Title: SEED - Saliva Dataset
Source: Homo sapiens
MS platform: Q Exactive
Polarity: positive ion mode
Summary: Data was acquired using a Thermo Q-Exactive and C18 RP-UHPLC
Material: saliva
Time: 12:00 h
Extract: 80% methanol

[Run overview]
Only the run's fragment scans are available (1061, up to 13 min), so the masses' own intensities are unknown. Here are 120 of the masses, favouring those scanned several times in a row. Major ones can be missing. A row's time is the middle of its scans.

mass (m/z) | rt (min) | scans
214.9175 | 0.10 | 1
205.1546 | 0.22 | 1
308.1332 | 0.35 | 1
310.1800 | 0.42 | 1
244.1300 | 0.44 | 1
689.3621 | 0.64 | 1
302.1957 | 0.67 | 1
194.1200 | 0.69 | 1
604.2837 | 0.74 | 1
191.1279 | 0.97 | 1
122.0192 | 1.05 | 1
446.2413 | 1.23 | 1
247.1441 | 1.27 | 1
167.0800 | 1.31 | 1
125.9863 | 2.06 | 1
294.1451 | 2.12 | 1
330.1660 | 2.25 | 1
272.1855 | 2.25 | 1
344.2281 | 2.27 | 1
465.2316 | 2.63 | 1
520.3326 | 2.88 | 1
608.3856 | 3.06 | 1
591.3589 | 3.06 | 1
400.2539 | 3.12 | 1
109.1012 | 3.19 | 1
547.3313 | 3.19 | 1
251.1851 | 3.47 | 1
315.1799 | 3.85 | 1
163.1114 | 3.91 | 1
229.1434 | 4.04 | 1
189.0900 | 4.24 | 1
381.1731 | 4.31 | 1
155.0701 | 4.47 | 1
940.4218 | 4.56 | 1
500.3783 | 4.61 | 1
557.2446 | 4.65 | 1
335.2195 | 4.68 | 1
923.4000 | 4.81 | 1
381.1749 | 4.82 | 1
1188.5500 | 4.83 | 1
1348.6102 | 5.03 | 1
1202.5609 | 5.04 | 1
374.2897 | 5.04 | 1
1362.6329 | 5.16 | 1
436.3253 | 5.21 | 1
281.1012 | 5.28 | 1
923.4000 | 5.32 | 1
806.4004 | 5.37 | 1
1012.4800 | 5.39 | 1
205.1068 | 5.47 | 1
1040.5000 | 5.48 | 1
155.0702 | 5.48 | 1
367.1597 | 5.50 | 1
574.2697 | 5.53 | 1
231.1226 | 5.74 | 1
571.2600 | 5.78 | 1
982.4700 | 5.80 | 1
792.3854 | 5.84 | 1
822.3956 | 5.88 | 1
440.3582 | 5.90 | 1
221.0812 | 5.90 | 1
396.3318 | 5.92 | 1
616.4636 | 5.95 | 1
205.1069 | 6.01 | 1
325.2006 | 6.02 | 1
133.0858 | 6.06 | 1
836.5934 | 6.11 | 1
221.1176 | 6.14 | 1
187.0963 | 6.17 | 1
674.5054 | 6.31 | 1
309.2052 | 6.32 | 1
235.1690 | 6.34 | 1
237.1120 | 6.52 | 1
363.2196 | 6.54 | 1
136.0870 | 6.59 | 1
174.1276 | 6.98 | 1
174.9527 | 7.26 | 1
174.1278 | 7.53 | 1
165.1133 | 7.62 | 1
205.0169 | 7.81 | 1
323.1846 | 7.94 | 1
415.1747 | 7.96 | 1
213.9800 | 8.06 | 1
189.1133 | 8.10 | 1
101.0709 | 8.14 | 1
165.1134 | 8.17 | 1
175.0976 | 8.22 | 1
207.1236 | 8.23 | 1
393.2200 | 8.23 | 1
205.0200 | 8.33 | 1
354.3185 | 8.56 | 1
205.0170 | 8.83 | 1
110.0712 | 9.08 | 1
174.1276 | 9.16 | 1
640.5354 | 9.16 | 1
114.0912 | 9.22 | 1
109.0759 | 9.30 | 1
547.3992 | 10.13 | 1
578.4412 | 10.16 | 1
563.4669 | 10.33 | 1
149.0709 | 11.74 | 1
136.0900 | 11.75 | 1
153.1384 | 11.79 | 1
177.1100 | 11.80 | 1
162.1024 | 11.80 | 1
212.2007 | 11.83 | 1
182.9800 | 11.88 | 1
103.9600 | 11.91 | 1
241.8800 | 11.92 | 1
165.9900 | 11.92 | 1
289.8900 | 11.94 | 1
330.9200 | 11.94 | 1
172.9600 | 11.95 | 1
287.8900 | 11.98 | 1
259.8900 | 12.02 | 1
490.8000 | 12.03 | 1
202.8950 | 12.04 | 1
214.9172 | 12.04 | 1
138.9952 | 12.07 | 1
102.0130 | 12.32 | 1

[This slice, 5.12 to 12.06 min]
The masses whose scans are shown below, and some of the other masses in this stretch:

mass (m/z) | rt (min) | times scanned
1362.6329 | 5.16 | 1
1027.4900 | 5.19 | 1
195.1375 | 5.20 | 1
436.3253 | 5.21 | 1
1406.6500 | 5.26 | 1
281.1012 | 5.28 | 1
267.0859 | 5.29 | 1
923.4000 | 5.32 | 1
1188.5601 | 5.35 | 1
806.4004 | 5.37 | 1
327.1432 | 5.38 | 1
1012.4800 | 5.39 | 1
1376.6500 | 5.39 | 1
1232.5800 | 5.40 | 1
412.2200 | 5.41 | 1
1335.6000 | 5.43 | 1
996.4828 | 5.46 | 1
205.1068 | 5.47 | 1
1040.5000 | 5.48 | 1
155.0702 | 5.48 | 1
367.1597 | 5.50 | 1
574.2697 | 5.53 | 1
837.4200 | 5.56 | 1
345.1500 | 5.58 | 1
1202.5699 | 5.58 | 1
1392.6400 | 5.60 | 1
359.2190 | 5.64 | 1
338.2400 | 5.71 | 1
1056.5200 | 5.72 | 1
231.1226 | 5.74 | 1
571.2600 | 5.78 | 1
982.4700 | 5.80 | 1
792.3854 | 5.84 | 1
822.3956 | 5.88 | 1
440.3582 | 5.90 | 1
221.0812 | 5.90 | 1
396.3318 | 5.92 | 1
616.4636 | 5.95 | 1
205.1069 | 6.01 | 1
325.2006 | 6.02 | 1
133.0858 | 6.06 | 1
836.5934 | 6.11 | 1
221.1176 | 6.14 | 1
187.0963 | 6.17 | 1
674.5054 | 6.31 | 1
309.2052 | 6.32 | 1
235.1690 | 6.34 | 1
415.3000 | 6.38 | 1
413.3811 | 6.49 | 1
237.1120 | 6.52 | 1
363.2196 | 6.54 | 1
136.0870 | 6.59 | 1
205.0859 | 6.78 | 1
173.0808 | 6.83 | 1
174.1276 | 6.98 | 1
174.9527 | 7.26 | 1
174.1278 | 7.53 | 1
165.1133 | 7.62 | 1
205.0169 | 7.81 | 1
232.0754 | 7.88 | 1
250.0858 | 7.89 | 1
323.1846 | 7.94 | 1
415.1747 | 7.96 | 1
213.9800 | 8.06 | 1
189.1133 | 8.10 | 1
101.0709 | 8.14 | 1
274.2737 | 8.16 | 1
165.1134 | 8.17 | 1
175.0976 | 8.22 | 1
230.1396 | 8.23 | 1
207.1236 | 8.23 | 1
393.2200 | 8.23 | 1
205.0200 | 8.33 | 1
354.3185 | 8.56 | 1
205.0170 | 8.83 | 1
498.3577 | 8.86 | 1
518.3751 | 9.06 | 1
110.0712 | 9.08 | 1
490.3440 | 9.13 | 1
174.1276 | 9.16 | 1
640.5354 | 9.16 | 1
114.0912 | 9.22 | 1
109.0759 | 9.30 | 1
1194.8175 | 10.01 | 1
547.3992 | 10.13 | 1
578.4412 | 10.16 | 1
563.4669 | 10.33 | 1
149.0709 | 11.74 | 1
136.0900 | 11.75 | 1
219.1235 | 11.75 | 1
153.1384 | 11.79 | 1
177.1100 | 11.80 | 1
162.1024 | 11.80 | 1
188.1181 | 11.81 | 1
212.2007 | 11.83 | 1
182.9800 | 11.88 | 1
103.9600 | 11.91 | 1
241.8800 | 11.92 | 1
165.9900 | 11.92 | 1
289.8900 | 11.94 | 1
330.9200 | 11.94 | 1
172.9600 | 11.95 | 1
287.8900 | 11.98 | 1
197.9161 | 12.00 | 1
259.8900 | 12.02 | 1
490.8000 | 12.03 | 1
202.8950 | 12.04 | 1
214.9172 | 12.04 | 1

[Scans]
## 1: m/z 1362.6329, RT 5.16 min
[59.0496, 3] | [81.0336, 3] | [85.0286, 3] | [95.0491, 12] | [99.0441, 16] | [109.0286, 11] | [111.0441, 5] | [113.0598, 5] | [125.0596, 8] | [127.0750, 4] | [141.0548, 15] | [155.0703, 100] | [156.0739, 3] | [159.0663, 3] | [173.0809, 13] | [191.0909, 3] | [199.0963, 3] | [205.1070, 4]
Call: By mass alone: 155.0703 C8H11O3+, 141.0548 C7H9O3+, 109.0286 C6H5O2+, 99.0441 C5H7O2+, 95.0491 C6H7O+. No confident formula. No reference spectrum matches.

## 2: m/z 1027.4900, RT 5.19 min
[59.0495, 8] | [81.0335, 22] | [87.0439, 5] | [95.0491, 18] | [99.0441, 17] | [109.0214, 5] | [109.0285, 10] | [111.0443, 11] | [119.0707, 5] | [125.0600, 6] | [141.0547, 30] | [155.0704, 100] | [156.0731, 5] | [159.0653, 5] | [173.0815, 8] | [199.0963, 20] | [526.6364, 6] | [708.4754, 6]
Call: By mass alone: 155.0704 C8H11O3+, 141.0547 C7H9O3+, 125.0600 C7H9O2+, 119.0707 C5H11O3+, 111.0443 C6H7O2+, 109.0285 C6H5O2+, 99.0441 C5H7O2+, 95.0491 C6H7O+, 87.0439 C4H7O2+, 81.0335 C5H5O+, 59.0495 C3H7O+. No confident formula. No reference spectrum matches.

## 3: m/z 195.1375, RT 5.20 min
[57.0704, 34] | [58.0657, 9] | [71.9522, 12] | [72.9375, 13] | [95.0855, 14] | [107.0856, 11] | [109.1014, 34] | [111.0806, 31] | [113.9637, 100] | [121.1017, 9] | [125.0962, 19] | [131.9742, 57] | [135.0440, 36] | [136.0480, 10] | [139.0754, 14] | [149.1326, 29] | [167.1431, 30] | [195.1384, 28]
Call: Tentative composition C12H19O2+.

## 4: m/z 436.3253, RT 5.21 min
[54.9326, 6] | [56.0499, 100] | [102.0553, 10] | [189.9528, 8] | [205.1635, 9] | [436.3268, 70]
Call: By mass alone: 102.0553 C4H8NO2+, 56.0499 C3H6N+. Formula candidates: C22H46NO7+, score 0.11. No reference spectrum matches.

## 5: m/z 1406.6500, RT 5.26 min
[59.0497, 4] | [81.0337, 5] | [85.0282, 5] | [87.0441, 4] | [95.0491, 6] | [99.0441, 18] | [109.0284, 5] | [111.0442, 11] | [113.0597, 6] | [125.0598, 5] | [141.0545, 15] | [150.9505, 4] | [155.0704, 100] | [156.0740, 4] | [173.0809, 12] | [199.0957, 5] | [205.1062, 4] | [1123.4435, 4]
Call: By mass alone: 155.0704 C8H11O3+, 113.0597 C6H9O2+, 111.0442 C6H7O2+, 109.0284 C6H5O2+, 99.0441 C5H7O2+, 95.0491 C6H7O+, 85.0282 C4H5O2+, 81.0337 C5H5O+. No confident formula. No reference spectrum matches.

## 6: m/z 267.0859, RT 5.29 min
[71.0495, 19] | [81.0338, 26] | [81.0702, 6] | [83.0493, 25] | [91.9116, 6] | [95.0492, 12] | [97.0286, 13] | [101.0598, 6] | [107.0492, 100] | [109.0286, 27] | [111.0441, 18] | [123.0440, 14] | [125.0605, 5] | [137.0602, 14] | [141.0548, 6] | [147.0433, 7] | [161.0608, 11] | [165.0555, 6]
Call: C13H15O6+; most likely C13H14O6 as [M+H]+. No structure assigned. (p = 0.79).
Peak formulas, by exact mass: 71.0495 C4H7O+; 81.0338 C5H5O+; 81.0702 C6H9+; 83.0493 C5H7O+; 95.0492 C6H7O+; 97.0286 C5H5O2+; 101.0598 C5H9O2+; 107.0492 C7H7O+; 109.0286 C6H5O2+; 111.0441 C6H7O2+; 123.0440 C7H7O2+; 125.0605 C7H9O2+; 137.0602 C8H9O2+; 141.0548 C7H9O3+; 147.0433 C9H7O2+; 165.0555 C9H9O3+
Chance of each structure for C13H14O6 [M+H]+: COC(OCc1ccc(C=O)o1)c1ccc(CO)o1, p=0.12; other, p=0.88

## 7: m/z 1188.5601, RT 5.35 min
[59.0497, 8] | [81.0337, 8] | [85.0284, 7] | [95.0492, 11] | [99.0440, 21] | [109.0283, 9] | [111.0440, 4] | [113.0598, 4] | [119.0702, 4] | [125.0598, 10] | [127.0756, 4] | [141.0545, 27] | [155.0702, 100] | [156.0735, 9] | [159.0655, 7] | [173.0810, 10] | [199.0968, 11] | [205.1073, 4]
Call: By mass alone: 125.0598 C7H9O2+, 109.0283 C6H5O2+, 95.0492 C6H7O+, 85.0284 C4H5O2+, 81.0337 C5H5O+, 59.0497 C3H7O+. No confident formula. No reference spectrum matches.

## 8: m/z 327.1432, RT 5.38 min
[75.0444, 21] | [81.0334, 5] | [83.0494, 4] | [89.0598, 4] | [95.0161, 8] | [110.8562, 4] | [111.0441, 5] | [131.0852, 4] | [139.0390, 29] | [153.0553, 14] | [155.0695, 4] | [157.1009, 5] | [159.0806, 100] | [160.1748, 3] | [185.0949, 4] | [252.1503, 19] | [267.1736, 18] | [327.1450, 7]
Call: Tentative composition C16H23O7+. This ion alone may not settle the call. (p = 0.82).
Peak formulas, by exact mass: 75.0444 C3H7O2+; 81.0334 C5H5O+; 83.0494 C5H7O+; 111.0441 C6H7O2+; 139.0390 C7H7O3+; 153.0553 C8H9O3+; 155.0695 C8H11O3+; 157.1009 C12H13+; 159.0806 C11H11O+; 327.1450 precursor

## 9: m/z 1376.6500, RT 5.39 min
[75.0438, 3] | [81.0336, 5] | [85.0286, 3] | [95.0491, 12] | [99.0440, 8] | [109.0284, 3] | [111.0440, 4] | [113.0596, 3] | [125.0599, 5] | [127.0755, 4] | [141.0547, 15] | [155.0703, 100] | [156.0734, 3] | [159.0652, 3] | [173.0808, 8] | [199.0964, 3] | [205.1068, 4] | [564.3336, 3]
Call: By mass alone: 155.0703 C8H11O3+, 141.0547 C7H9O3+, 125.0599 C7H9O2+, 99.0440 C5H7O2+, 95.0491 C6H7O+. No confident formula. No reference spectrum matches.

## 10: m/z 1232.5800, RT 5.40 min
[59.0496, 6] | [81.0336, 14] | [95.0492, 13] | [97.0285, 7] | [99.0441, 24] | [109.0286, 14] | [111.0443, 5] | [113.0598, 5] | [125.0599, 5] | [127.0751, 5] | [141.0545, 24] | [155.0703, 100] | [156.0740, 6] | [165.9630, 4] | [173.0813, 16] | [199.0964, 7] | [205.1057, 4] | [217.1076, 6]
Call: By mass alone: 155.0703 C8H11O3+, 125.0599 C7H9O2+, 109.0286 C6H5O2+, 99.0441 C5H7O2+, 97.0285 C5H5O2+, 95.0492 C6H7O+, 81.0336 C5H5O+, 59.0496 C3H7O+. No confident formula. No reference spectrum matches.

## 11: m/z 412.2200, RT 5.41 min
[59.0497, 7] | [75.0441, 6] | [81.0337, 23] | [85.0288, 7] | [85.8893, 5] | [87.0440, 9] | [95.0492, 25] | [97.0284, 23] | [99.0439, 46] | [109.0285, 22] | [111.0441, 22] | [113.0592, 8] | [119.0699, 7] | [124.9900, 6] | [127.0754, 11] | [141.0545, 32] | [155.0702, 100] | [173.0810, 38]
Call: C17H34NO10+; most likely C17H30O10 as [M+NH4]+. No structure assigned. (p = 0.85).
Peak formulas, by exact mass: 59.0497 C3H7O+; 75.0441 C3H7O2+; 81.0337 C5H5O+; 85.0288 C4H5O2+; 87.0440 C4H7O2+; 95.0492 C6H7O+; 97.0284 C5H5O2+; 99.0439 C5H7O2+; 109.0285 C6H5O2+; 111.0441 C6H7O2+; 113.0592 C6H9O2+; 119.0699 C5H11O3+; 127.0754 C7H11O2+; 141.0545 C7H9O3+; 155.0702 C8H11O3+; 173.0810 C8H13O4+

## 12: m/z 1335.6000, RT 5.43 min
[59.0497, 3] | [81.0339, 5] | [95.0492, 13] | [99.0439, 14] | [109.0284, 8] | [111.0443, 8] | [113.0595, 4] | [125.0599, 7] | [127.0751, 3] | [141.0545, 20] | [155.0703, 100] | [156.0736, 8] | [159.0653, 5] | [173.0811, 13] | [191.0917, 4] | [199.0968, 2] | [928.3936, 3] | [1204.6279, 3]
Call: By mass alone: 155.0703 C8H11O3+, 125.0599 C7H9O2+, 111.0443 C6H7O2+, 109.0284 C6H5O2+, 95.0492 C6H7O+. No confident formula. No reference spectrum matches.

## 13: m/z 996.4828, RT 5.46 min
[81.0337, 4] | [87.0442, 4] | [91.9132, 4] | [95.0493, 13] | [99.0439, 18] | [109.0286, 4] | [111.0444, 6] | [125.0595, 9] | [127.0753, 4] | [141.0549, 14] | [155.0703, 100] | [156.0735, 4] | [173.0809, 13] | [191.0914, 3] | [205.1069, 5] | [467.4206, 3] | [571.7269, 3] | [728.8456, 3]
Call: By mass alone: 155.0703 C8H11O3+, 141.0549 C7H9O3+, 111.0444 C6H7O2+, 95.0493 C6H7O+. No confident formula. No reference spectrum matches.

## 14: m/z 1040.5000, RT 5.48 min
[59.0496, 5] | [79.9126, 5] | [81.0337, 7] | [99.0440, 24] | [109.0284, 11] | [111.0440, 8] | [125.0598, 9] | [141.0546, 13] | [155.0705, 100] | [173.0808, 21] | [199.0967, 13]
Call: By mass alone: 155.0705 C8H11O3+, 141.0546 C7H9O3+, 125.0598 C7H9O2+, 111.0440 C6H7O2+, 109.0284 C6H5O2+, 99.0440 C5H7O2+, 81.0337 C5H5O+, 59.0496 C3H7O+. No confident formula. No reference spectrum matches.

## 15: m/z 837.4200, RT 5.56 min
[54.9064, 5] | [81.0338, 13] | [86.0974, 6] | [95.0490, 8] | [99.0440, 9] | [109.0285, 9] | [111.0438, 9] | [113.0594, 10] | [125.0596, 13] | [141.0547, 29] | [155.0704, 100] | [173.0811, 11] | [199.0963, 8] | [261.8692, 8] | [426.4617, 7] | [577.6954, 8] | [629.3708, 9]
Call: By mass alone: 155.0704 C8H11O3+, 141.0547 C7H9O3+, 109.0285 C6H5O2+, 99.0440 C5H7O2+, 81.0338 C5H5O+. No confident formula. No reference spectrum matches.

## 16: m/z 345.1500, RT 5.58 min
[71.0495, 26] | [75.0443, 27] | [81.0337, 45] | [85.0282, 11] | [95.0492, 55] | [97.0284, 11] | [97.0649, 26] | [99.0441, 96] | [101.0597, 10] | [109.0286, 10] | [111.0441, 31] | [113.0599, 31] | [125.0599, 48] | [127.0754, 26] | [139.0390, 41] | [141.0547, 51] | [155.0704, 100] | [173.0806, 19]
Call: By mass alone: 155.0704 C8H11O3+, 141.0547 C7H9O3+, 139.0390 C7H7O3+, 127.0754 C7H11O2+, 125.0599 C7H9O2+, 113.0599 C6H9O2+, 111.0441 C6H7O2+, 109.0286 C6H5O2+, 101.0597 C5H9O2+, 99.0441 C5H7O2+, 97.0649 C6H9O+, 97.0284 C5H5O2+, 95.0492 C6H7O+, 85.0282 C4H5O2+, 81.0337 C5H5O+, 75.0443 C3H7O2+, 71.0495 C4H7O+. Formula candidates: C23H21O3+, score 0.08. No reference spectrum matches.

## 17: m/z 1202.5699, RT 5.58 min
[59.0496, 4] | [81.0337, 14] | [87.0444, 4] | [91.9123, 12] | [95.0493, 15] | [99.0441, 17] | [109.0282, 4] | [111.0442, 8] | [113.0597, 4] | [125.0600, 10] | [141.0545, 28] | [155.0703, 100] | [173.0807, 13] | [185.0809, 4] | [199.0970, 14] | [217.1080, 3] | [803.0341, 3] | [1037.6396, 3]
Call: By mass alone: 155.0703 C8H11O3+, 125.0600 C7H9O2+, 111.0442 C6H7O2+, 99.0441 C5H7O2+, 95.0493 C6H7O+, 81.0337 C5H5O+. No confident formula. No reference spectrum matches.

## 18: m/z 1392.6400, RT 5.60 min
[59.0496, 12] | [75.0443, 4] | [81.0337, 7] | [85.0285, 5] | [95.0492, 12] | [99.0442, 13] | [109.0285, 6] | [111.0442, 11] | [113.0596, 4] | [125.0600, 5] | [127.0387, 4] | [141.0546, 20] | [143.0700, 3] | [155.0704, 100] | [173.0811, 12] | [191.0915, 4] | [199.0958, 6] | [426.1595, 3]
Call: By mass alone: 155.0704 C8H11O3+, 141.0546 C7H9O3+, 125.0600 C7H9O2+, 111.0442 C6H7O2+, 109.0285 C6H5O2+, 99.0442 C5H7O2+, 95.0492 C6H7O+, 85.0285 C4H5O2+, 81.0337 C5H5O+, 59.0496 C3H7O+. No confident formula. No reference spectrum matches.

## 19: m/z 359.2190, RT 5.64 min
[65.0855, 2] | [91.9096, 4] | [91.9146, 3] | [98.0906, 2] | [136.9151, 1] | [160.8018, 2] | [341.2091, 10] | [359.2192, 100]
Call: Tentative composition C20H32NaO4+.

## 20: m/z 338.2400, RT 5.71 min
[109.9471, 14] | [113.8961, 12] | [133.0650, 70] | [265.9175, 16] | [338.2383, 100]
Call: Tentative composition C20H33O4+. What was isolated is the M+1 isotope of that ion. (p = 0.53)

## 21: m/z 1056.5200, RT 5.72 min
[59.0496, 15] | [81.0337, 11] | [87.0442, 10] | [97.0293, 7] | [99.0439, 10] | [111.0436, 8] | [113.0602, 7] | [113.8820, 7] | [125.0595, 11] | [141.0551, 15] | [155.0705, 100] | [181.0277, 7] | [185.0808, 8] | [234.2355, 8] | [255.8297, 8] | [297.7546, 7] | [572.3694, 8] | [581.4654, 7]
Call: By mass alone: 155.0705 C8H11O3+, 141.0551 C7H9O3+, 113.0602 C6H9O2+, 87.0442 C4H7O2+, 81.0337 C5H5O+, 59.0496 C3H7O+. No confident formula. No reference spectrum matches.

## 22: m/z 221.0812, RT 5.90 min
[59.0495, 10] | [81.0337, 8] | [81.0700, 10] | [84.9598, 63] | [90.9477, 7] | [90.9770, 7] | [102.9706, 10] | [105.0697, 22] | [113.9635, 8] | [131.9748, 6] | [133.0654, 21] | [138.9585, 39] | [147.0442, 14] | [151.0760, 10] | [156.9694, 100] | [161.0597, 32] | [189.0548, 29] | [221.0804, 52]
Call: Ion formula C12H13O4+; adduct and structure open. A better scan would help confirm this. Much of the strong signal is not assigned to this ion.

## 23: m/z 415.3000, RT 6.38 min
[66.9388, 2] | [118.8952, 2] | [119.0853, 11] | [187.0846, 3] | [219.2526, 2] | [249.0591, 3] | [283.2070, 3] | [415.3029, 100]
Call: By mass alone: 119.0853 C9H11+. Formula candidates: C30H39O+, score 0.34. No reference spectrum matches.

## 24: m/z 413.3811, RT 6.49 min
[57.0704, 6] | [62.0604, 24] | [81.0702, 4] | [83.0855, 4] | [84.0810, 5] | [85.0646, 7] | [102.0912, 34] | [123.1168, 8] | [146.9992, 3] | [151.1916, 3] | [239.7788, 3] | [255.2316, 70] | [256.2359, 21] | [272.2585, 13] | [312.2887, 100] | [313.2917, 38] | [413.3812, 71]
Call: C25H50NO3+; most likely C25H49NO3 as [M+H]+. No structure assigned. (p = 0.83) Class: Fatty Acyls. What was isolated is the M+1 isotope of that ion.

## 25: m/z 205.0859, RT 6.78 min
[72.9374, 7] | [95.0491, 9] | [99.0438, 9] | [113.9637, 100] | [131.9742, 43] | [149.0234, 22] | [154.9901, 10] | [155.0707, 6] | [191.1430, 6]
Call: Ion formula C12H13O3+; adduct and structure open. A better scan would help confirm this. Much of the strong signal is not assigned to this ion.

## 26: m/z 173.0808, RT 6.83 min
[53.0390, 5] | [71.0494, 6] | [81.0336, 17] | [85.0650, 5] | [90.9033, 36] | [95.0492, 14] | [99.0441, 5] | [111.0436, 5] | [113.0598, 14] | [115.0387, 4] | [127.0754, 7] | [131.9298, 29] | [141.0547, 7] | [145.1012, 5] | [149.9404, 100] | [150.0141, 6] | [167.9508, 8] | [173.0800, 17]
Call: Tentative composition C8H13O4+. Much of the strong signal is not assigned to this ion.

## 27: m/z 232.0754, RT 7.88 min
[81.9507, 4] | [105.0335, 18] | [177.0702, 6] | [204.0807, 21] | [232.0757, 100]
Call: [M+H-H2O]+ of C16H11NO2, probably 2-Cyano-3,3-diphenylacrylic acid, N#CC(C(=O)O)=C(c1ccccc1)c1ccccc1. (p = 0.78). Class: Benzene and substituted derivatives.
Peak formulas, by exact mass: 105.0335 C7H5O+; 177.0702 C14H9+ (C2HNO lost); 204.0807 C15H10N+ (CO lost); 232.0757 precursor
Chance of each structure for C16H11NO2 [M+H-H2O]+: 2-Cyano-3,3-diphenylacrylic acid, N#CC(C(=O)O)=C(c1ccccc1)c1ccccc1, p=0.78; other, p=0.22

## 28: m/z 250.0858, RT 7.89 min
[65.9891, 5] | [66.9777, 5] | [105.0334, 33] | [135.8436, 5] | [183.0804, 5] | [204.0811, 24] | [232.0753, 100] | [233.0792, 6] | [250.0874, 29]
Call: Elutes with scan 27, and together they fit one molecule, C16H11NO2, as [M+H-H2O]+ there and [M+H]+ here. Tentatively 2-Cyano-3,3-diphenylacrylic acid, N#CC(C(=O)O)=C(c1ccccc1)c1ccccc1 (C16H11NO2, [M+H]+). (p = 0.67).
Peak formulas, by exact mass: 105.0334 C7H5O+; 183.0804 C13H11O+ (C3HNO lost); 204.0811 C15H10N+ (CH2O2 lost); 232.0753 C16H10NO+ (H2O lost); 250.0874 precursor
Chance of each structure for C16H11NO2 [M+H]+: 2-Cyano-3,3-diphenylacrylic acid, N#CC(C(=O)O)=C(c1ccccc1)c1ccccc1, p=0.67; other, p=0.33

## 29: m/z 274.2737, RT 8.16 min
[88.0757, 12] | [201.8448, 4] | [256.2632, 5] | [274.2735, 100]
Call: Ion formula C16H36NO2+; adduct and structure open. (p = 1.00).
Peak formulas, by exact mass: 88.0757 C4H10NO+; 256.2632 C16H34NO+ (H2O lost); 274.2735 precursor

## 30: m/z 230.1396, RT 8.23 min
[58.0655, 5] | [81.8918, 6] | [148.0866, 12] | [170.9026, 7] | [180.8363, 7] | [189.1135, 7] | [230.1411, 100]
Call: Tentative composition C12H16N5+. A better scan would help confirm this. (p = 0.86).
Peak formulas, by exact mass: 58.0655 C3H8N+; 148.0866 C8H10N3+ (C4H6N2 lost); 189.1135 C10H13N4+ (C2H3N lost); 230.1411 precursor

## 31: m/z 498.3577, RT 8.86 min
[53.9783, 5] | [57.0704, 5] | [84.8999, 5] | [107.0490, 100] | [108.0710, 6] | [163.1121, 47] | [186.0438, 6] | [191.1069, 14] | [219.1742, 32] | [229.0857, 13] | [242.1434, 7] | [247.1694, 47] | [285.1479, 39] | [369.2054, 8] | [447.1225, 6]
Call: C31H48NO4+; most likely C31H44O4 as [M+NH4]+. No structure assigned. (p = 0.87).
Peak formulas, by exact mass: 57.0704 C4H9+; 107.0490 C7H7O+; 163.1121 C11H15O+; 191.1069 C12H15O2+; 219.1742 C15H23O+; 229.0857 C14H13O3+; 247.1694 C16H23O2+; 285.1479 C18H21O3+; 369.2054 C23H29O4+

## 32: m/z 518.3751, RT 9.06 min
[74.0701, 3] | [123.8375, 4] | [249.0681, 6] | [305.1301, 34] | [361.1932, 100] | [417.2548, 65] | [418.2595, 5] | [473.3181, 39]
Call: Losses from the precursor: C2H7N to 473.3181. Formula candidates: C31H53NO3P+, score 0.19. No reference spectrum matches.

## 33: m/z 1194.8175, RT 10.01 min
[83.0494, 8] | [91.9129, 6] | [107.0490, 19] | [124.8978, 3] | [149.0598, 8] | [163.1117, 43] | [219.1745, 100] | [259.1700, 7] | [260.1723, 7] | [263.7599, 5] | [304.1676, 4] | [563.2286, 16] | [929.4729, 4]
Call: [M+NH4]+ of C73H108O12, probably Antioxidant 1010, CC(C)(C)c1cc(CCC(=O)OCC(COC(=O)CCc2cc(C(C)(C)C)c(O)c(C(C)(C)C)c2)(COC(=O)CCc2cc(C(C)(C)C)c(O)c(C(C)(C)C)c2)COC(=O)CCc2cc(C(C)(C)C)c(O)c(C(C)(C)C)c2)cc(C(C)(C)C)c1O. (p = 0.89).
Peak formulas, by exact mass: 83.0494 C5H7O+; 107.0490 C7H7O+ hydroxybenzyl; 149.0598 C9H9O2+; 163.1117 C11H15O+; 219.1745 C15H23O+; 259.1700 C17H23O2+
Chance of each structure for C73H108O12 [M+NH4]+: Antioxidant 1010, CC(C)(C)c1cc(CCC(=O)OCC(COC(=O)CCc2cc(C(C)(C)C)c(O)c(C(C)(C)C)c2)(COC(=O)CCc2cc(C(C)(C)C)c(O)c(C(C)(C)C)c2)COC(=O)CCc2cc(C(C)(C)C)c(O)c(C(C)(C)C)c2)cc(C(C)(C)C)c1O, p=0.89; other, p=0.11

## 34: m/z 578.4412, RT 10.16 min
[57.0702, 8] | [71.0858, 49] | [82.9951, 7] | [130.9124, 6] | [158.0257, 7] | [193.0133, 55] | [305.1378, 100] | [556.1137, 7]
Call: C34H60NO6+; most likely C34H56O6 as [M+NH4]+. No structure assigned. (p = 0.99). Class: Benzene and substituted derivatives.
Peak formulas, by exact mass: 57.0702 C4H9+; 71.0858 C5H11+; 193.0133 C9H5O5+; 305.1378 C17H21O5+
Chance of each structure for C34H56O6 [M+NH4]+: CCCCCC(CC)COC(=O)c1cc(C(=O)OCC(CC)CCCC)ccc1C(=O)OCC(CC)CCCC (in silico), p=0.07; CC(C)CCCCCCOC(=O)c1ccc(C(=O)OCCCCCC(C)C)cc1C(=O)OCCCCCC(C)C (in silico), p=0.03; other, p=0.90

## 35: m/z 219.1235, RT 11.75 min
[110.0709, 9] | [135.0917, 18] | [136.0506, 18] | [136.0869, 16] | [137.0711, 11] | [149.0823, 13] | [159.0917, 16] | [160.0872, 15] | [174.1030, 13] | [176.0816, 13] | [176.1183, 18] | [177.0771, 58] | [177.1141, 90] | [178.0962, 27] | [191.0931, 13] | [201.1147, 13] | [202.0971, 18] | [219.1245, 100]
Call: Tentative composition C11H15N4O+. (p = 0.81).
Peak formulas, by exact mass: 110.0709 C5H8N3+; 135.0917 C8H11N2+ (C3H4N2O lost); 136.0506 C6H6N3O+ (C5H9N lost); 136.0869 C7H10N3+ (C4H5NO lost); 137.0711 C7H9N2O+ (C4H6N2 lost); 149.0823 C7H9N4+ (C4H6O lost); 159.0917 C10H11N2+ (CH4N2O lost); 160.0872 C9H10N3+ (C2H5NO lost); 174.1030 C10H12N3+ (CH3NO lost); 176.0816 C9H10N3O+ (C2H5N lost); 176.1183 C10H14N3+ (HNCO lost); 177.0771 C8H9N4O+ (C3H6 lost); 191.0931 C9H11N4O+ (C2H4 lost); 202.0971 C11H12N3O+ (NH3 lost); 219.1245 precursor

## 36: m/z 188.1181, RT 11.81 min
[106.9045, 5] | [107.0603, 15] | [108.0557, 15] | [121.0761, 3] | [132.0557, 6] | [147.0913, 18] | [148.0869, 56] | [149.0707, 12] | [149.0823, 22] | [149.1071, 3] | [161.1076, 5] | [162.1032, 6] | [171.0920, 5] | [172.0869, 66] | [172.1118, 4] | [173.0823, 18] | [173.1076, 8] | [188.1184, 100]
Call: Tentative composition C11H14N3+. (p = 0.81).
Peak formulas, by exact mass: 107.0603 C6H7N2+ (C5H7N lost); 108.0557 C5H6N3+ (C6H8 lost); 121.0761 C7H9N2+ (C4H5N lost); 132.0557 C7H6N3+ (C4H8 lost); 147.0913 C9H11N2+ (C2H3N lost); 148.0869 C8H10N3+ (C3H4 lost); 149.1071 C9H13N2+ (C2HN lost); 161.1076 C10H13N2+ (HCN lost); 162.1032 C9H12N3+ (C2H2 lost); 171.0920 C11H11N2+ (NH3 lost); 172.0869 C10H10N3+ (CH4 lost); 188.1184 precursor

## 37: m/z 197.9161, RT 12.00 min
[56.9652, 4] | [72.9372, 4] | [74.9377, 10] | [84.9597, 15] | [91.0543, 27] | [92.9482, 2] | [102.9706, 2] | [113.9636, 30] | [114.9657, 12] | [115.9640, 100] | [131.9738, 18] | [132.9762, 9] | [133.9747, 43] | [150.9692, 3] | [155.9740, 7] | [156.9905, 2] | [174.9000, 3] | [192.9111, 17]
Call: Reads as inorganic or metal-containing ion. (p = 0.80)

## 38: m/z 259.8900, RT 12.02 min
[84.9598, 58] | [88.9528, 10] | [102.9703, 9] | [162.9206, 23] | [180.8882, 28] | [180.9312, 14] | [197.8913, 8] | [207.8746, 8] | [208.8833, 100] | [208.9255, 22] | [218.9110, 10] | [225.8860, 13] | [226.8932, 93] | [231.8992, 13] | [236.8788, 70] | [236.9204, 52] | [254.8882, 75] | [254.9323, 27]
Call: Reads as inorganic or metal-containing ion. (p = 0.80)

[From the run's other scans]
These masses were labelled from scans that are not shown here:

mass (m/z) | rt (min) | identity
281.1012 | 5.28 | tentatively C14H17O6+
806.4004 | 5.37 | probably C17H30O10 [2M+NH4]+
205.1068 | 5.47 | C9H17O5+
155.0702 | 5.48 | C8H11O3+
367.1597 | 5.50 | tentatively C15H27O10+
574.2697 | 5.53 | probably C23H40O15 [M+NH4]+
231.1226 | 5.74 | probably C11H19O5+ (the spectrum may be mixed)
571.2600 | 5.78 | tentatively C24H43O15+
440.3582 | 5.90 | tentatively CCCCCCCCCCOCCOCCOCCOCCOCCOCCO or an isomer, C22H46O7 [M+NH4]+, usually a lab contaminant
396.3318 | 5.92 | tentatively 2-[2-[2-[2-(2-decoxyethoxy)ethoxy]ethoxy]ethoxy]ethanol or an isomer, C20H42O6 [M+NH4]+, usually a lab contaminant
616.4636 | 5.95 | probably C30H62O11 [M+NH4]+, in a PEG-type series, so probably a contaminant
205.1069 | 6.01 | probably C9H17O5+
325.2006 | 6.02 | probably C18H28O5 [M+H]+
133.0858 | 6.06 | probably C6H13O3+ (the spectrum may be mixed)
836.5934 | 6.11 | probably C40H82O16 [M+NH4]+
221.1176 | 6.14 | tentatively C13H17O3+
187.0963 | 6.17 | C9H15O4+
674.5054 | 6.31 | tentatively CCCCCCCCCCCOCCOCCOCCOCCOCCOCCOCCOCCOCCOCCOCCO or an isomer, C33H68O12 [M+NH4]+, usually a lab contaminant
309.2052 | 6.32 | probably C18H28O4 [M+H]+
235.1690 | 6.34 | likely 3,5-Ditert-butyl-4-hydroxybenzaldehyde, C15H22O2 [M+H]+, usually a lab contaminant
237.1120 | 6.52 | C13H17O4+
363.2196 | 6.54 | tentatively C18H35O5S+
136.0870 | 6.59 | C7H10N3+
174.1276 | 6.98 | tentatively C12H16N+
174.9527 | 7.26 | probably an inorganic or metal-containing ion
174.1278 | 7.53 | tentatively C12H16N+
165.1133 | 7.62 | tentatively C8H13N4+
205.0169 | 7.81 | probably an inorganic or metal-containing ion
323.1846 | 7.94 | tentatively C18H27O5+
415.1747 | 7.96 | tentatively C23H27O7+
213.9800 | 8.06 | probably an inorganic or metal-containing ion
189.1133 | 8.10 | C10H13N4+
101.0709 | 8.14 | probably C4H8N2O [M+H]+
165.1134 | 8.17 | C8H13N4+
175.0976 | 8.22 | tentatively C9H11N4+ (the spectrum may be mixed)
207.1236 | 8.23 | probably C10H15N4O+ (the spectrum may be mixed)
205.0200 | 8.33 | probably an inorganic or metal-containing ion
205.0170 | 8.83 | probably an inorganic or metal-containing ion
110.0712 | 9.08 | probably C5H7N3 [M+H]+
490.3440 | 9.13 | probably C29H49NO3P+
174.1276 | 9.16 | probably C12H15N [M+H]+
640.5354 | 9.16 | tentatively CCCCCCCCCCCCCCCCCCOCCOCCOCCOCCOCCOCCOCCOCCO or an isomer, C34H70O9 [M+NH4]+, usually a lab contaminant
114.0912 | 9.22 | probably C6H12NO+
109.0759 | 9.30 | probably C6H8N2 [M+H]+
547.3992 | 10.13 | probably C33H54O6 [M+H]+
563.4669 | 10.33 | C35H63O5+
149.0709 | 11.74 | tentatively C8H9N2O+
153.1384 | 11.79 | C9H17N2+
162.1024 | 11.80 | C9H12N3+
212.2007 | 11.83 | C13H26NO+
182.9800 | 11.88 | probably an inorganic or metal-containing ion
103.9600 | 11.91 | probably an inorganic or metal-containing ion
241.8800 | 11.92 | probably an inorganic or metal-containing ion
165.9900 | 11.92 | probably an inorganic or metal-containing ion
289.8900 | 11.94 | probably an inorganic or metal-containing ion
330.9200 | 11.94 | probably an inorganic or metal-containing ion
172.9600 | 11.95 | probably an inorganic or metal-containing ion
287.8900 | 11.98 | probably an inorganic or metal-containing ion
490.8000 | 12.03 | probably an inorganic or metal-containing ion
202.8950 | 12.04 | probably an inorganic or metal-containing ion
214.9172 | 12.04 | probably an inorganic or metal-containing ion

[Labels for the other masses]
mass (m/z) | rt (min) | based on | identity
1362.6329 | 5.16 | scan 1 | not assigned
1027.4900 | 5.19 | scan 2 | not assigned
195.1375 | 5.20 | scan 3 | tentatively C12H19O2+
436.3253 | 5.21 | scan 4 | not assigned
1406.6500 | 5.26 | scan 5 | not assigned
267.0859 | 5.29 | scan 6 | probably C13H14O6 [M+H]+
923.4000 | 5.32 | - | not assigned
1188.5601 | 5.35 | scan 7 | not assigned
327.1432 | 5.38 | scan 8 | tentatively C16H23O7+
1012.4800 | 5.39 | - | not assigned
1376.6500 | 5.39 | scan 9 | not assigned
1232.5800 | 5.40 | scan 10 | not assigned
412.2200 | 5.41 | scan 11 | probably C17H30O10 [M+NH4]+
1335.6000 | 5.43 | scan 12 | not assigned
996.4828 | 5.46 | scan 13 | not assigned
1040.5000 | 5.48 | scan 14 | not assigned
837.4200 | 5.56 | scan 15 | not assigned
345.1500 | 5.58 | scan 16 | not assigned
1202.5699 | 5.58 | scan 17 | not assigned
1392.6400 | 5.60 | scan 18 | not assigned
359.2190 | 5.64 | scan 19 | tentatively C20H32NaO4+
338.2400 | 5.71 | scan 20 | perhaps an isotope peak of C20H33O4+
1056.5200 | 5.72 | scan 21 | not assigned
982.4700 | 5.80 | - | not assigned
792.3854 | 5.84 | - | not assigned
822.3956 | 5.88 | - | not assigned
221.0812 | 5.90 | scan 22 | probably C12H13O4+ (the spectrum may be mixed)
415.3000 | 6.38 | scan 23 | not assigned
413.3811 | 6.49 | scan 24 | perhaps an isotope peak of C25H50NO3+
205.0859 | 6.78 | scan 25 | probably C12H13O3+ (the spectrum may be mixed)
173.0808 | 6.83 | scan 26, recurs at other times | tentatively C8H13O4+ (the spectrum may be mixed) (perhaps background, or a peak's tail)
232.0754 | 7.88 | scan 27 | likely 2-Cyano-3,3-diphenylacrylic acid, C16H11NO2 [M+H-H2O]+
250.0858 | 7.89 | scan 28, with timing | probably [M+H]+ of the molecule that gives 232.0754 (likely 2-Cyano-3,3-diphenylacrylic acid)
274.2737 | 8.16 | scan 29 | C16H36NO2+
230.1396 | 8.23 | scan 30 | tentatively C12H16N5+
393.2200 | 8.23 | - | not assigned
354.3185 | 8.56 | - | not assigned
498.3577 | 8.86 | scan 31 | probably C31H44O4 [M+NH4]+
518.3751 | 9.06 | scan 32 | not assigned
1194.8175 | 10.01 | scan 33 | likely Antioxidant 1010, C73H108O12 [M+NH4]+, usually a lab contaminant
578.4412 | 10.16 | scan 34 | probably C34H56O6 [M+NH4]+
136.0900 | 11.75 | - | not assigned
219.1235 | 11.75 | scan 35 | tentatively C11H15N4O+
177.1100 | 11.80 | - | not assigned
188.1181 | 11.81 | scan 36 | tentatively C11H14N3+
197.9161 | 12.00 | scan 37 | probably an inorganic or metal-containing ion
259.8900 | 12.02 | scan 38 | probably an inorganic or metal-containing ion

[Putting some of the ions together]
- At 7.88 min, 2 masses probably come from one molecule, likely 2-Cyano-3,3-diphenylacrylic acid (C16H11NO2): 232.0754 [M+H-H2O]+ and 250.0858 [M+H]+.